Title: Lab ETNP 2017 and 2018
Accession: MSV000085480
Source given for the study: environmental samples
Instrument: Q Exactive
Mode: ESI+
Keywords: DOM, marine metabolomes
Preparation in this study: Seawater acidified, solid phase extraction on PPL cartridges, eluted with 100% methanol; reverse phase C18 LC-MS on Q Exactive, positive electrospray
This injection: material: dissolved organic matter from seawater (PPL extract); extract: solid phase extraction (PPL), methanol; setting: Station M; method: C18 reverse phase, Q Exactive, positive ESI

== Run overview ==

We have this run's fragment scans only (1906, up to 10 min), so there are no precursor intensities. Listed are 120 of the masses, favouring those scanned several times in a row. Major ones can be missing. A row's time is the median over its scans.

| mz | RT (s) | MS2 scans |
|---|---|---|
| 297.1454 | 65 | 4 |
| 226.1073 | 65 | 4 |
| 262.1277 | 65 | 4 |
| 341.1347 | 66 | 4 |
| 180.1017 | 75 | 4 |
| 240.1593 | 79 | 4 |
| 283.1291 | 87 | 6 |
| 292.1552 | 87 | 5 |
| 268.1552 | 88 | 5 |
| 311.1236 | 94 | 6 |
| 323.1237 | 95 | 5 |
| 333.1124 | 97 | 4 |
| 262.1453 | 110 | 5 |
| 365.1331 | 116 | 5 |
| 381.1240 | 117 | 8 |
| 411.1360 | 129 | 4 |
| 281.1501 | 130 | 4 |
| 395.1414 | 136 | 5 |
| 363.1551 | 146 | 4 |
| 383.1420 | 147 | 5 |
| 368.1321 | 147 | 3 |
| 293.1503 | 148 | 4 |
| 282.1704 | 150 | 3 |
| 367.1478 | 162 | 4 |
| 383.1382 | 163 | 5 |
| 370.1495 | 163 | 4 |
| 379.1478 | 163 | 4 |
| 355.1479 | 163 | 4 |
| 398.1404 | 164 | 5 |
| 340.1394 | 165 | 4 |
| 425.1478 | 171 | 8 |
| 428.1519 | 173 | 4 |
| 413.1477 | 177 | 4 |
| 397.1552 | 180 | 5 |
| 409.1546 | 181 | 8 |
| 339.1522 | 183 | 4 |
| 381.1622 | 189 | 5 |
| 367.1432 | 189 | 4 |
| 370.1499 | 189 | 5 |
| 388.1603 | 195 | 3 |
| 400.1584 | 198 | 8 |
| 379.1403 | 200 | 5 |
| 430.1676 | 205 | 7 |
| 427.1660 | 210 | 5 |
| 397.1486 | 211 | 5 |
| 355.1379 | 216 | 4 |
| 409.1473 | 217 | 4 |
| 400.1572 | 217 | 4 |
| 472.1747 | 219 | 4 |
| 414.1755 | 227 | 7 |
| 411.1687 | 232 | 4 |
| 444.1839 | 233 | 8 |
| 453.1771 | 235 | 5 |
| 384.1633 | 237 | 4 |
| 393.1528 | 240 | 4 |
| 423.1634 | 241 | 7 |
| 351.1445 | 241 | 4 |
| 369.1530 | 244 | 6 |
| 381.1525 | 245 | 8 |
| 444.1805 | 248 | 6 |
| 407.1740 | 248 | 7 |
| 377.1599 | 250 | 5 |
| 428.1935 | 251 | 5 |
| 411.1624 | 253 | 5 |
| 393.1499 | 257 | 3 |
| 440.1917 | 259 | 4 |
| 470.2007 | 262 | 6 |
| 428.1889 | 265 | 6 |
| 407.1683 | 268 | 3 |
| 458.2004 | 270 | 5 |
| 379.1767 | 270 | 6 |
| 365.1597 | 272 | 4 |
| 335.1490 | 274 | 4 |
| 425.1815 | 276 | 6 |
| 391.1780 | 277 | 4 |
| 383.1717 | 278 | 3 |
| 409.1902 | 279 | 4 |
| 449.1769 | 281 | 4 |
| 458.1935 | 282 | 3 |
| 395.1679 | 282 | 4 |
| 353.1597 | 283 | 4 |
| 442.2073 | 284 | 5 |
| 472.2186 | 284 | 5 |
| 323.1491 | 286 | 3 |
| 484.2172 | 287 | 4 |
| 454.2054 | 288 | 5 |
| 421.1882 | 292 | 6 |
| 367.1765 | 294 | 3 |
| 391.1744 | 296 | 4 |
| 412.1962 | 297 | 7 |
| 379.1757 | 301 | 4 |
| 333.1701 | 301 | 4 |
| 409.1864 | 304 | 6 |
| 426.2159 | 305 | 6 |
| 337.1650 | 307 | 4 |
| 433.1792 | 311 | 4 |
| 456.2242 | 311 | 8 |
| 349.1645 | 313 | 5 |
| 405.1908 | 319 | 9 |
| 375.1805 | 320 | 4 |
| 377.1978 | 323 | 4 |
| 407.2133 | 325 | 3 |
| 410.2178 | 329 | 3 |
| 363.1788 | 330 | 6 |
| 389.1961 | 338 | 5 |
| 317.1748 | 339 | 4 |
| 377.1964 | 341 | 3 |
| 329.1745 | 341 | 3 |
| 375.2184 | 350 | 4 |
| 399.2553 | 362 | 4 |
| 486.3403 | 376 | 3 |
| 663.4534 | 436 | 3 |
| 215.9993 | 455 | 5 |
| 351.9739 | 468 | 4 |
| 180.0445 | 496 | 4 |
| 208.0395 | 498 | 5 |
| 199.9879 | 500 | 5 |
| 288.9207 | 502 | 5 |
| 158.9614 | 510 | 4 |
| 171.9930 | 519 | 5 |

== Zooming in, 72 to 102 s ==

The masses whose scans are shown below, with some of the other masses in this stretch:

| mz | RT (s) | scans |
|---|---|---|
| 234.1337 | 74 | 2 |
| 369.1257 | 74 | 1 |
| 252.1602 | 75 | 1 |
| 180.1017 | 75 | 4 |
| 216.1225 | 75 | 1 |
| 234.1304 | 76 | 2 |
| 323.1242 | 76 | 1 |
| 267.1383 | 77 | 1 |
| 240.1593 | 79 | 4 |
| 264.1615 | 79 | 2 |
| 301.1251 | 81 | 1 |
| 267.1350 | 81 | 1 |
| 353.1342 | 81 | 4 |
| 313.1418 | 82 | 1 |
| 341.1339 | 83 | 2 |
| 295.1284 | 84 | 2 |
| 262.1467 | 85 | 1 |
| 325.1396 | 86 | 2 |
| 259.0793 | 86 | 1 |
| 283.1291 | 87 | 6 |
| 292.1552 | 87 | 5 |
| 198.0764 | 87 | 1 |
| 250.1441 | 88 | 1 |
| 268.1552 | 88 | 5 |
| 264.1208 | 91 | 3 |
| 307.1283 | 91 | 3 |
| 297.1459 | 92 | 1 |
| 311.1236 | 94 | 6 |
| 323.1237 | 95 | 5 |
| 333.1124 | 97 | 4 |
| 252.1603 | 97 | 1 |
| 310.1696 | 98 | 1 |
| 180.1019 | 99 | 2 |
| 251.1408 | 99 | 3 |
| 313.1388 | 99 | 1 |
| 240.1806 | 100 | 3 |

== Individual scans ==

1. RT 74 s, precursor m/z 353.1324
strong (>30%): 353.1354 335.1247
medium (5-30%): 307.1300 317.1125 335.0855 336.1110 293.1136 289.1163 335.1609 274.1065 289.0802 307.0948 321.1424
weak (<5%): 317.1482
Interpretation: Losses from the precursor: 2 H2O to 317.1125, CH2O2 + H2O to 289.1163.

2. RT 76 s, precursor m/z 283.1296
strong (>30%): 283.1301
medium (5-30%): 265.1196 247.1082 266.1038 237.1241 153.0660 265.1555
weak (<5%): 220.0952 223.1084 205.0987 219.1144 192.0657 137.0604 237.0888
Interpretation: Ion formula probably C13H19N2O5+.
Annotated peaks:
- 137.0604 C8H9O2+ loss of C5H10N2O3
- 153.0660 C7H9N2O2+ loss of C6H10O3
- 192.0657 C10H10NO3+ loss of C3H9NO2
- 223.1084 C11H15N2O3+ loss of C2H4O2
- 237.1241 C12H17N2O3+ loss of CH2O2
- 247.1082 C13H15N2O3+ loss of 2 H2O
- 265.1196 C13H17N2O4+ loss of H2O
- 283.1301 precursor

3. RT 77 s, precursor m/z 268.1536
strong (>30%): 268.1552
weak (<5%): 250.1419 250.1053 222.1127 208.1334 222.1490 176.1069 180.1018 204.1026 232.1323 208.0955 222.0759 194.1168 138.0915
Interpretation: Losses from the precursor: 2 H2O to 232.1323, CH2O2 to 222.1490, C2H6O to 222.1127, C2H4O2 to 208.1334. Fragments with one fitting formula: 138.0915 C8H12NO+.

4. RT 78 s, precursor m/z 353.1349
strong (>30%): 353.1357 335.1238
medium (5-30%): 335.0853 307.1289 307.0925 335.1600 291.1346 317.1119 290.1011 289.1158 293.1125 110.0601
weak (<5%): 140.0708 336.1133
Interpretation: Ion formula probably C16H21N2O7+. A better scan would help confirm this.
Annotated peaks:
- 110.0601 C6H8NO+
- 140.0708 C7H10NO2+
- 289.1158 C12H19NO7+•
- 290.1011 C15H16NO5+ loss of CH5NO2
- 291.1346 C15H19N2O4+ loss of CH2O3
- 293.1125 C14H17N2O5+ loss of C2H4O2
- 307.0925 C14H15N2O6+ loss of C2H6O
- 307.1289 C15H19N2O5+ loss of CH2O2
- 317.1119 C16H17N2O5+ loss of 2 H2O
- 335.1238 C16H19N2O6+ loss of H2O
- 353.1357 precursor

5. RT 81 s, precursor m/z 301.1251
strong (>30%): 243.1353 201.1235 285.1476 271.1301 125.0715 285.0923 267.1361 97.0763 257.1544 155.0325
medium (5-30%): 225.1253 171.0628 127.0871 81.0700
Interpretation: Fragments with one fitting formula: 97.0763 C5H9N2+, 81.0700 C6H9+.

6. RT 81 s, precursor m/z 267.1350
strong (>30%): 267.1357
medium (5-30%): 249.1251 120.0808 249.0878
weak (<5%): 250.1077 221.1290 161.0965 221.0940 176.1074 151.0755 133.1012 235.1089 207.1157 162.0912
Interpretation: Losses from the precursor: NH3 to 250.1077, H2O to 249.1251, CH2O2 to 221.1290, C2H6O to 221.0940. Fragments with one fitting formula: 133.1012 C10H13+, 120.0808 C8H10N+. Commonly read as 120.0808 (phenylalanine immonium), though other structures fit.

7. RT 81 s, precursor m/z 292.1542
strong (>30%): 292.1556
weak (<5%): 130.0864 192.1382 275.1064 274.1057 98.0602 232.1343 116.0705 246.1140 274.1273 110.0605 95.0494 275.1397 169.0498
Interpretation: Likely formula C16H21NO4 ([M+H]+, ion C16H22NO4+).
Annotated peaks:
- 95.0494 C6H7O+ loss of C10H15NO3
- 98.0602 C5H8NO+ loss of C11H14O3
- 110.0605 C6H8NO+ loss of C10H14O3
- 116.0705 C5H10NO2+ loss of C11H12O2
- 130.0864 C6H12NO2+ loss of C10H10O2
- 169.0498 C8H9O4+ loss of C8H13N
- 192.1382 C12H18NO+ loss of C4H4O3
- 232.1343 C14H18NO2+ loss of C2H4O2
- 292.1556 precursor

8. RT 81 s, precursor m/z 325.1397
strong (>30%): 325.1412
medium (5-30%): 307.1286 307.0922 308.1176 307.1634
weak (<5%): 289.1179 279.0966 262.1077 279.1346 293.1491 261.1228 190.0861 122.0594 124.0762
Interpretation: Likely formula C15H20N2O6 ([M+H]+, ion C15H21N2O6+).
Annotated peaks:
- 122.0594 C7H8NO+
- 124.0762 C7H10NO+
- 190.0861 C11H12NO2+ loss of C4H9NO4
- 261.1228 C14H17N2O3+ loss of CH2O2 + H2O
- 262.1077 C14H16NO4+ loss of CH5NO2
- 279.0966 C13H15N2O5+ loss of C2H6O
- 279.1346 C14H19N2O4+ loss of CH2O2
- 289.1179 C15H17N2O4+ loss of 2 H2O
- 307.1286 C15H19N2O5+ loss of H2O
- 325.1412 precursor

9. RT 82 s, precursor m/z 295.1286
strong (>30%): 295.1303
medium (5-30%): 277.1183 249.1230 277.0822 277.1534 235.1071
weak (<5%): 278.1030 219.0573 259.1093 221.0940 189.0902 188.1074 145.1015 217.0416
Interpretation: Likely formula C14H18N2O5 ([M+H]+, ion C14H19N2O5+).
Annotated peaks:
- 145.1015 C11H13+ loss of C3H6N2O5
- 188.1074 C12H14NO+ loss of C2H5NO4
- 189.0902 C12H13O2+ loss of C2H6N2O3
- 235.1071 C12H15N2O3+ loss of C2H4O2
- 249.1230 C13H17N2O3+ loss of CH2O2
- 277.1183 C14H17N2O4+ loss of H2O
- 278.1030 C14H16NO5+ loss of NH3
- 295.1303 precursor

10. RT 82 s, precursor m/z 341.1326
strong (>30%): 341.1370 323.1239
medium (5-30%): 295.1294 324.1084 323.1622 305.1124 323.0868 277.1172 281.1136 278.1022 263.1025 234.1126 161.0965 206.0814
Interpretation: Losses from the precursor: 2 H2O to 305.1124, CH2O2 + H2O to 277.1172.

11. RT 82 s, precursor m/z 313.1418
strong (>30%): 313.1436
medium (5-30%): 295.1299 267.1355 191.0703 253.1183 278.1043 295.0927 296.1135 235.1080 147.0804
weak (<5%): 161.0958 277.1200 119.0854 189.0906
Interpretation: Losses from the precursor: H2O + NH3 to 278.1043, 2 H2O to 277.1200, CH2O2 to 267.1355. Fragments with one fitting formula: 119.0854 C9H11+.

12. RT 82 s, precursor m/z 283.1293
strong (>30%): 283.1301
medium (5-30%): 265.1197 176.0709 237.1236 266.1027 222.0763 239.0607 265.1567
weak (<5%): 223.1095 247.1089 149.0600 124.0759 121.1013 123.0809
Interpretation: Ion formula C13H19N2O5+; adduct and structure open. A better scan would help confirm this.
Annotated peaks:
- 121.1013 C9H13+ loss of C4H6N2O5
- 123.0809 C8H11O+ loss of C5H8N2O4
- 124.0759 C7H10NO+ loss of C6H9NO4
- 149.0600 C9H9O2+ loss of C4H10N2O3
- 176.0709 C10H10NO2+ loss of C3H9NO3
- 222.0763 C11H12NO4+ loss of C2H7NO
- 237.1236 C12H17N2O3+ loss of CH2O2
- 247.1089 C13H15N2O3+ loss of 2 H2O
- 265.1197 C13H17N2O4+ loss of H2O
- 266.1027 C13H16NO5+ loss of NH3
- 283.1301 precursor

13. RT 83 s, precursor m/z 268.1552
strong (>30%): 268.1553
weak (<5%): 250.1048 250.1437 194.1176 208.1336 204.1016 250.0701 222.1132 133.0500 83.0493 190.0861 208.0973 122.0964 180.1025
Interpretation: Losses from the precursor: H2O to 250.1437, C2H6O to 222.1132, C2H4O2 to 208.1336, C6H10O4 to 122.0964. Fragments with one fitting formula: 122.0964 C8H12N+, 83.0493 C5H7O+.

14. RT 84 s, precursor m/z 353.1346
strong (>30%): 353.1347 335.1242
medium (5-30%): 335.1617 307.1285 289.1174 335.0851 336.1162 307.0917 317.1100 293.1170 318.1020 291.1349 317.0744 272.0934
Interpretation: Ion formula probably C16H21N2O7+.
Annotated peaks:
- 289.1174 C15H17N2O4+ loss of CH2O2 + H2O
- 291.1349 C15H19N2O4+ loss of CH2O3
- 307.0917 C14H15N2O6+ loss of C2H6O
- 307.1285 C15H19N2O5+ loss of CH2O2
- 335.1242 C16H19N2O6+ loss of H2O
- 353.1347 precursor

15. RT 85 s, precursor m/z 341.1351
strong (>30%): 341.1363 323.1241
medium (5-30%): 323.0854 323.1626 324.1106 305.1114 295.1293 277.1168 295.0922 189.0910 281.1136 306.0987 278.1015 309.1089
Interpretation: Ion formula C15H21N2O7+; adduct and structure open. Another ion of the same compound would help confirm this.
Annotated peaks:
- 189.0910 C12H13O2+ loss of C3H8N2O5
- 278.1015 C14H16NO5+ loss of CH5NO2
- 281.1136 C13H17N2O5+ loss of C2H4O2
- 295.0922 C13H15N2O6+ loss of C2H6O
- 295.1293 C14H19N2O5+ loss of CH2O2
- 306.0987 C15H16NO6+ loss of H2O + NH3
- 309.1089 C14H17N2O6+ loss of CH4O
- 323.1241 C15H19N2O6+ loss of H2O
- 341.1363 precursor

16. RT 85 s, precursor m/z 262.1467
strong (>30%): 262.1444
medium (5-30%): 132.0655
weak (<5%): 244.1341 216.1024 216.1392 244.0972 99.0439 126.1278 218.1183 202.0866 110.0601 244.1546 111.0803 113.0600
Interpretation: Tentative formulas, best first: C12H24NO3S+, score 0.72. If right, neutral C12H23NO3S, [M+H]+. Assuming C12H24NO3S+: assigned ions: 132.0655 C5H10NO3+, 126.1278 C8H16N+, 113.0600 C6H9O2+, 111.0803 C7H11O+, 110.0601 C6H8NO+, 99.0439 C5H7O2+.

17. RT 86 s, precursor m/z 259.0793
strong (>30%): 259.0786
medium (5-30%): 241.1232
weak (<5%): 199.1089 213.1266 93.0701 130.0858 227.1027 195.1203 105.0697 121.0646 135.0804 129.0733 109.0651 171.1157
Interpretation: Fragments with one fitting formula: 109.0651 C7H9O+, 105.0697 C8H9+, 93.0701 C7H9+.

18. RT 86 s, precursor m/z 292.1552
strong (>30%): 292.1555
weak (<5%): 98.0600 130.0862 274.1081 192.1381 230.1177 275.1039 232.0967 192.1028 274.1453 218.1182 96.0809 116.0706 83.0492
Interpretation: Ion formula C16H22NO4+; adduct and structure open. A better scan would help confirm this.
Annotated peaks:
- 83.0492 C5H7O+
- 96.0809 C6H10N+ loss of C10H12O4
- 98.0600 C5H8NO+ loss of C11H14O3
- 116.0706 C5H10NO2+ loss of C11H12O2
- 130.0862 C6H12NO2+ loss of C10H10O2
- 192.1028 C11H14NO2+ loss of C5H8O2
- 192.1381 C12H18NO+ loss of C4H4O3
- 218.1182 C13H16NO2+ loss of C3H6O2
- 230.1177 C14H16NO2+ loss of C2H6O2
- 232.0967 C13H14NO3+ loss of C3H8O
- 274.1453 C16H20NO3+ loss of H2O
- 292.1555 precursor

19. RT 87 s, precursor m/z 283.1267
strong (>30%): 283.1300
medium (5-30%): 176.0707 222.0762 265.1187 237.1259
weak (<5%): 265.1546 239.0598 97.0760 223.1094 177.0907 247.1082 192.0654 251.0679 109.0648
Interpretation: Fragments with one fitting formula: 109.0648 C7H9O+, 97.0760 C5H9N2+.

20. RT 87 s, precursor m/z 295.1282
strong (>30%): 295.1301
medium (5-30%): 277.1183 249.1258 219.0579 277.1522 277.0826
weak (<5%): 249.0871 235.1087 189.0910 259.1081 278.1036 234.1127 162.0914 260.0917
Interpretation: Ion formula probably C14H19N2O5+.
Annotated peaks:
- 162.0914 C10H12NO+ loss of C4H7NO4
- 189.0910 C12H13O2+ loss of C2H6N2O3
- 234.1127 C13H16NO3+ loss of CH3NO2
- 235.1087 C12H15N2O3+ loss of C2H4O2
- 249.0871 C12H13N2O4+ loss of C2H6O
- 259.1081 C14H15N2O3+ loss of 2 H2O
- 260.0917 C14H14NO4+ loss of H2O + NH3
- 277.1183 C14H17N2O4+ loss of H2O
- 278.1036 C14H16NO5+ loss of NH3
- 295.1301 precursor

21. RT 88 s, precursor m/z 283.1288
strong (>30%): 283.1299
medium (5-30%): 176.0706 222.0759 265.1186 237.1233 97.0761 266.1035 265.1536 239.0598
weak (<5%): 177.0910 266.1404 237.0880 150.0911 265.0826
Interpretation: Ion formula C13H19N2O5+; adduct and structure open.
Annotated peaks:
- 97.0761 C5H9N2+ loss of C8H10O5
- 150.0911 C9H12NO+ loss of C4H7NO4
- 176.0706 C10H10NO2+ loss of C3H9NO3
- 177.0910 C11H13O2+ loss of C2H6N2O3
- 222.0759 C11H12NO4+ loss of C2H7NO
- 237.0880 C11H13N2O4+ loss of C2H6O
- 237.1233 C12H17N2O3+ loss of CH2O2
- 265.1186 C13H17N2O4+ loss of H2O
- 266.1035 C13H16NO5+ loss of NH3
- 283.1299 precursor

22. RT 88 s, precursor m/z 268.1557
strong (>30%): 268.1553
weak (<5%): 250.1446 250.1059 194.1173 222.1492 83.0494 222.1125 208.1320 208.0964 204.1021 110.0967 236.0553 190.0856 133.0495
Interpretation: Ion formula probably C14H22NO4+. A better scan would help confirm this.
Ranked candidates for C14H21NO4 [M+H]+:
- 3,5-diethoxycarbonyl-1,4-dihydrocollidine, CCOC(=O)C1=C(C)NC(C)=C(C(=O)OCC)C1C: 28%
- other: 72%
Annotated peaks:
- 83.0494 C5H7O+ loss of C9H15NO3
- 110.0967 C7H12N+ loss of C7H10O4
- 133.0495 C5H9O4+ loss of C9H13N
- 190.0856 C11H12NO2+
- 194.1173 C11H16NO2+ loss of C3H6O2
- 204.1021 C12H14NO2+
- 208.0964 C11H14NO3+ loss of C3H8O
- 222.1125 C12H16NO3+ loss of C2H6O
- 222.1492 C13H20NO2+ loss of CH2O2
- 250.1446 C14H20NO3+ loss of H2O
- 268.1553 precursor

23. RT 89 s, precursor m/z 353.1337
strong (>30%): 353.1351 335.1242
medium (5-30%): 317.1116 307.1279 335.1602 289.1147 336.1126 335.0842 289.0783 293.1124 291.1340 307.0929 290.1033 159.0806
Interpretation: Ion formula probably C16H21N2O7+.
Annotated peaks:
- 159.0806 C11H11O+ loss of C5H10N2O6
- 289.1147 C12H19NO7+•
- 290.1033 C15H16NO5+ loss of CH5NO2
- 291.1340 C15H19N2O4+ loss of CH2O3
- 293.1124 C14H17N2O5+ loss of C2H4O2
- 307.0929 C14H15N2O6+ loss of C2H6O
- 307.1279 C15H19N2O5+ loss of CH2O2
- 335.1242 C16H19N2O6+ loss of H2O
- 353.1351 precursor

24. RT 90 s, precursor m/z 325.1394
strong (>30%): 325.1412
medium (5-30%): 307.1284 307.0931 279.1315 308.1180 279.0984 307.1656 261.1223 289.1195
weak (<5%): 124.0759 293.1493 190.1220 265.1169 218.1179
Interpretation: Ion formula C15H21N2O6+; adduct and structure open.
Annotated peaks:
- 124.0759 C7H10NO+
- 190.1220 C12H16NO+ loss of C3H5NO5
- 218.1179 C13H16NO2+ loss of C2H5NO4
- 261.1223 C14H17N2O3+ loss of CH2O2 + H2O
- 279.0984 C13H15N2O5+ loss of C2H6O
- 289.1195 C15H17N2O4+ loss of 2 H2O
- 307.1284 C15H19N2O5+ loss of H2O
- 325.1412 precursor

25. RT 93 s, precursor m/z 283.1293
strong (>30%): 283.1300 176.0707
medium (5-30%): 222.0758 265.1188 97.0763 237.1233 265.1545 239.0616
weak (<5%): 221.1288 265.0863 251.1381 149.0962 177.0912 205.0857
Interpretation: Ion formula C13H19N2O5+; adduct and structure open.
Annotated peaks:
- 97.0763 C5H9N2+ loss of C8H10O5
- 149.0962 C10H13O+ loss of C3H6N2O4
- 176.0707 C10H10NO2+ loss of C3H9NO3
- 177.0912 C11H13O2+ loss of C2H6N2O3
- 205.0857 C12H13O3+ loss of CH6N2O2
- 221.1288 C12H17N2O2+ loss of CH2O3
- 222.0758 C11H12NO4+ loss of C2H7NO
- 237.1233 C12H17N2O3+ loss of CH2O2
- 265.1188 C13H17N2O4+ loss of H2O
- 283.1300 precursor

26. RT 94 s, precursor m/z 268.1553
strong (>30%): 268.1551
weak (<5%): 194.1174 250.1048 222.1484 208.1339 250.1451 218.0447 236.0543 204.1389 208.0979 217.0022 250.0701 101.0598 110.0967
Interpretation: Likely formula C14H21NO4 ([M+H]+, ion C14H22NO4+). A better scan would help confirm this.
Ranked candidates for C14H21NO4 [M+H]+:
- 3,5-diethoxycarbonyl-1,4-dihydrocollidine, CCOC(=O)C1=C(C)NC(C)=C(C(=O)OCC)C1C: 22%
- Aspersitin, CCC(C)C(=O)C1=C(N)C(C)(O)C(=O)C(C)=C1OC: 3%
- other: 75%
Annotated peaks:
- 101.0598 C5H9O2+ loss of C9H13NO2
- 110.0967 C7H12N+ loss of C7H10O4
- 194.1174 C11H16NO2+ loss of C3H6O2
- 204.1389 C13H18NO+ loss of CH2O2 + H2O
- 208.0979 C11H14NO3+ loss of C3H8O
- 208.1339 C12H18NO2+ loss of C2H4O2
- 222.1484 C13H20NO2+ loss of CH2O2
- 250.1451 C14H20NO3+ loss of H2O
- 268.1551 precursor

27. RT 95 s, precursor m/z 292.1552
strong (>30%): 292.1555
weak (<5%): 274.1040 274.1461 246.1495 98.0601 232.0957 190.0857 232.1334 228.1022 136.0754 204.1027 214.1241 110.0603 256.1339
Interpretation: Ion formula probably C16H22NO4+.
Ranked candidates for C16H21NO4 [M+H]+:
- 4-cyano-4-(3,4-dimethoxyphenyl)-5-methylhexanoic acid, COc1ccc(C(C#N)(CCC(=O)O)C(C)C)cc1OC: 37%
- other: 63%
Annotated peaks:
- 98.0601 C5H8NO+ loss of C11H14O3
- 110.0603 C6H8NO+ loss of C10H14O3
- 136.0754 C8H10NO+ loss of C8H12O3
- 190.0857 C11H12NO2+ loss of C5H10O2
- 204.1027 C12H14NO2+ loss of C4H8O2
- 228.1022 C14H14NO2+
- 232.1334 C14H18NO2+ loss of C2H4O2
- 246.1495 C15H20NO2+ loss of CH2O2
- 256.1339 C16H18NO2+ loss of 2 H2O
- 292.1555 precursor

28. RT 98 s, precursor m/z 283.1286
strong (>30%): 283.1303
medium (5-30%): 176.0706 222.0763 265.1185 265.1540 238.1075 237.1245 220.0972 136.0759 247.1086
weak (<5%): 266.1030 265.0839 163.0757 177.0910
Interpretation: Ion formula C13H19N2O5+; adduct and structure open.
Annotated peaks:
- 136.0759 C8H10NO+ loss of C5H9NO4
- 163.0757 C10H11O2+ loss of C3H8N2O3
- 176.0706 C10H10NO2+ loss of C3H9NO3
- 177.0910 C11H13O2+ loss of C2H6N2O3
- 220.0972 C12H14NO3+ loss of CH5NO2
- 222.0763 C11H12NO4+ loss of C2H7NO
- 237.1245 C12H17N2O3+ loss of CH2O2
- 238.1075 C12H16NO4+ loss of CH3NO
- 247.1086 C13H15N2O3+ loss of 2 H2O
- 265.1185 C13H17N2O4+ loss of H2O
- 266.1030 C13H16NO5+ loss of NH3
- 283.1303 precursor

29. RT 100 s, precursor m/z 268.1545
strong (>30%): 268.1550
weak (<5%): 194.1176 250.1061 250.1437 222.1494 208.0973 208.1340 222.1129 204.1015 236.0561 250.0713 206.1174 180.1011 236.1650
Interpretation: Likely formula C14H21NO4 ([M+H]+, ion C14H22NO4+).
Ranked candidates for C14H21NO4 [M+H]+:
- 3,5-diethoxycarbonyl-1,4-dihydrocollidine, CCOC(=O)C1=C(C)NC(C)=C(C(=O)OCC)C1C: 39%
- other: 61%
Annotated peaks:
- 180.1011 C10H14NO2+ loss of C4H8O2
- 194.1176 C11H16NO2+ loss of C3H6O2
- 204.1015 C12H14NO2+
- 206.1174 C12H16NO2+ loss of C2H6O2
- 208.0973 C11H14NO3+ loss of C3H8O
- 208.1340 C12H18NO2+ loss of C2H4O2
- 222.1129 C12H16NO3+ loss of C2H6O
- 222.1494 C13H20NO2+ loss of CH2O2
- 250.1437 C14H20NO3+ loss of H2O
- 268.1550 precursor

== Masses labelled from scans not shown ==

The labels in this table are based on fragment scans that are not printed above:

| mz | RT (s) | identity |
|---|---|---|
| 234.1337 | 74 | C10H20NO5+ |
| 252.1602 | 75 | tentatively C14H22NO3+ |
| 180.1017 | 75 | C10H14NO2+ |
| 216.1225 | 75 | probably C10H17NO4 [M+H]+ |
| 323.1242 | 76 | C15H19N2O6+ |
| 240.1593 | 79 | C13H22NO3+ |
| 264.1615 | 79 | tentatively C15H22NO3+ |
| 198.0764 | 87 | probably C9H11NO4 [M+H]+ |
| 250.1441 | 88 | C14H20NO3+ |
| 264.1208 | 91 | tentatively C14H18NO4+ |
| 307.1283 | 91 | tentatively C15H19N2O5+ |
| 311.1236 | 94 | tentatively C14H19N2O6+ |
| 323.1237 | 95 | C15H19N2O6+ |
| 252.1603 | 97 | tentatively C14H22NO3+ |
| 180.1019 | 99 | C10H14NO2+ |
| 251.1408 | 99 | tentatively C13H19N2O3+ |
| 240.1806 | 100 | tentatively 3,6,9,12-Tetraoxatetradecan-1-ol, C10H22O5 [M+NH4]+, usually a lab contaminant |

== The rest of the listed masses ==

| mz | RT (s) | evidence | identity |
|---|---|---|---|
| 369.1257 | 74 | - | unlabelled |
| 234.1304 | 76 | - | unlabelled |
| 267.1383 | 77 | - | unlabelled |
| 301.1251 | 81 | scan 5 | unlabelled |
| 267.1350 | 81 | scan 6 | unlabelled |
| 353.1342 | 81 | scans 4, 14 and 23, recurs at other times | tentatively C16H21N2O7+ (perhaps background, or a peak's tail) |
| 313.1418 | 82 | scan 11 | unlabelled |
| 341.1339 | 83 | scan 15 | probably C15H21N2O7+ |
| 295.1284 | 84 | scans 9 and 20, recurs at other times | probably C14H18N2O5 [M+H]+ (perhaps background, or a peak's tail) |
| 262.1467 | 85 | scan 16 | unlabelled |
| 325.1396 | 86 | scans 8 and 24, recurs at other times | probably C15H20N2O6 [M+H]+ (perhaps background, or a peak's tail) |
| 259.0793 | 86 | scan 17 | unlabelled |
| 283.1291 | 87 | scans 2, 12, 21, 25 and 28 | tentatively C13H19N2O5+ |
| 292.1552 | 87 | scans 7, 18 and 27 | probably C16H21NO4 [M+H]+ |
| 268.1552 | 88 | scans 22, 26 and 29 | probably C14H21NO4 [M+H]+ |
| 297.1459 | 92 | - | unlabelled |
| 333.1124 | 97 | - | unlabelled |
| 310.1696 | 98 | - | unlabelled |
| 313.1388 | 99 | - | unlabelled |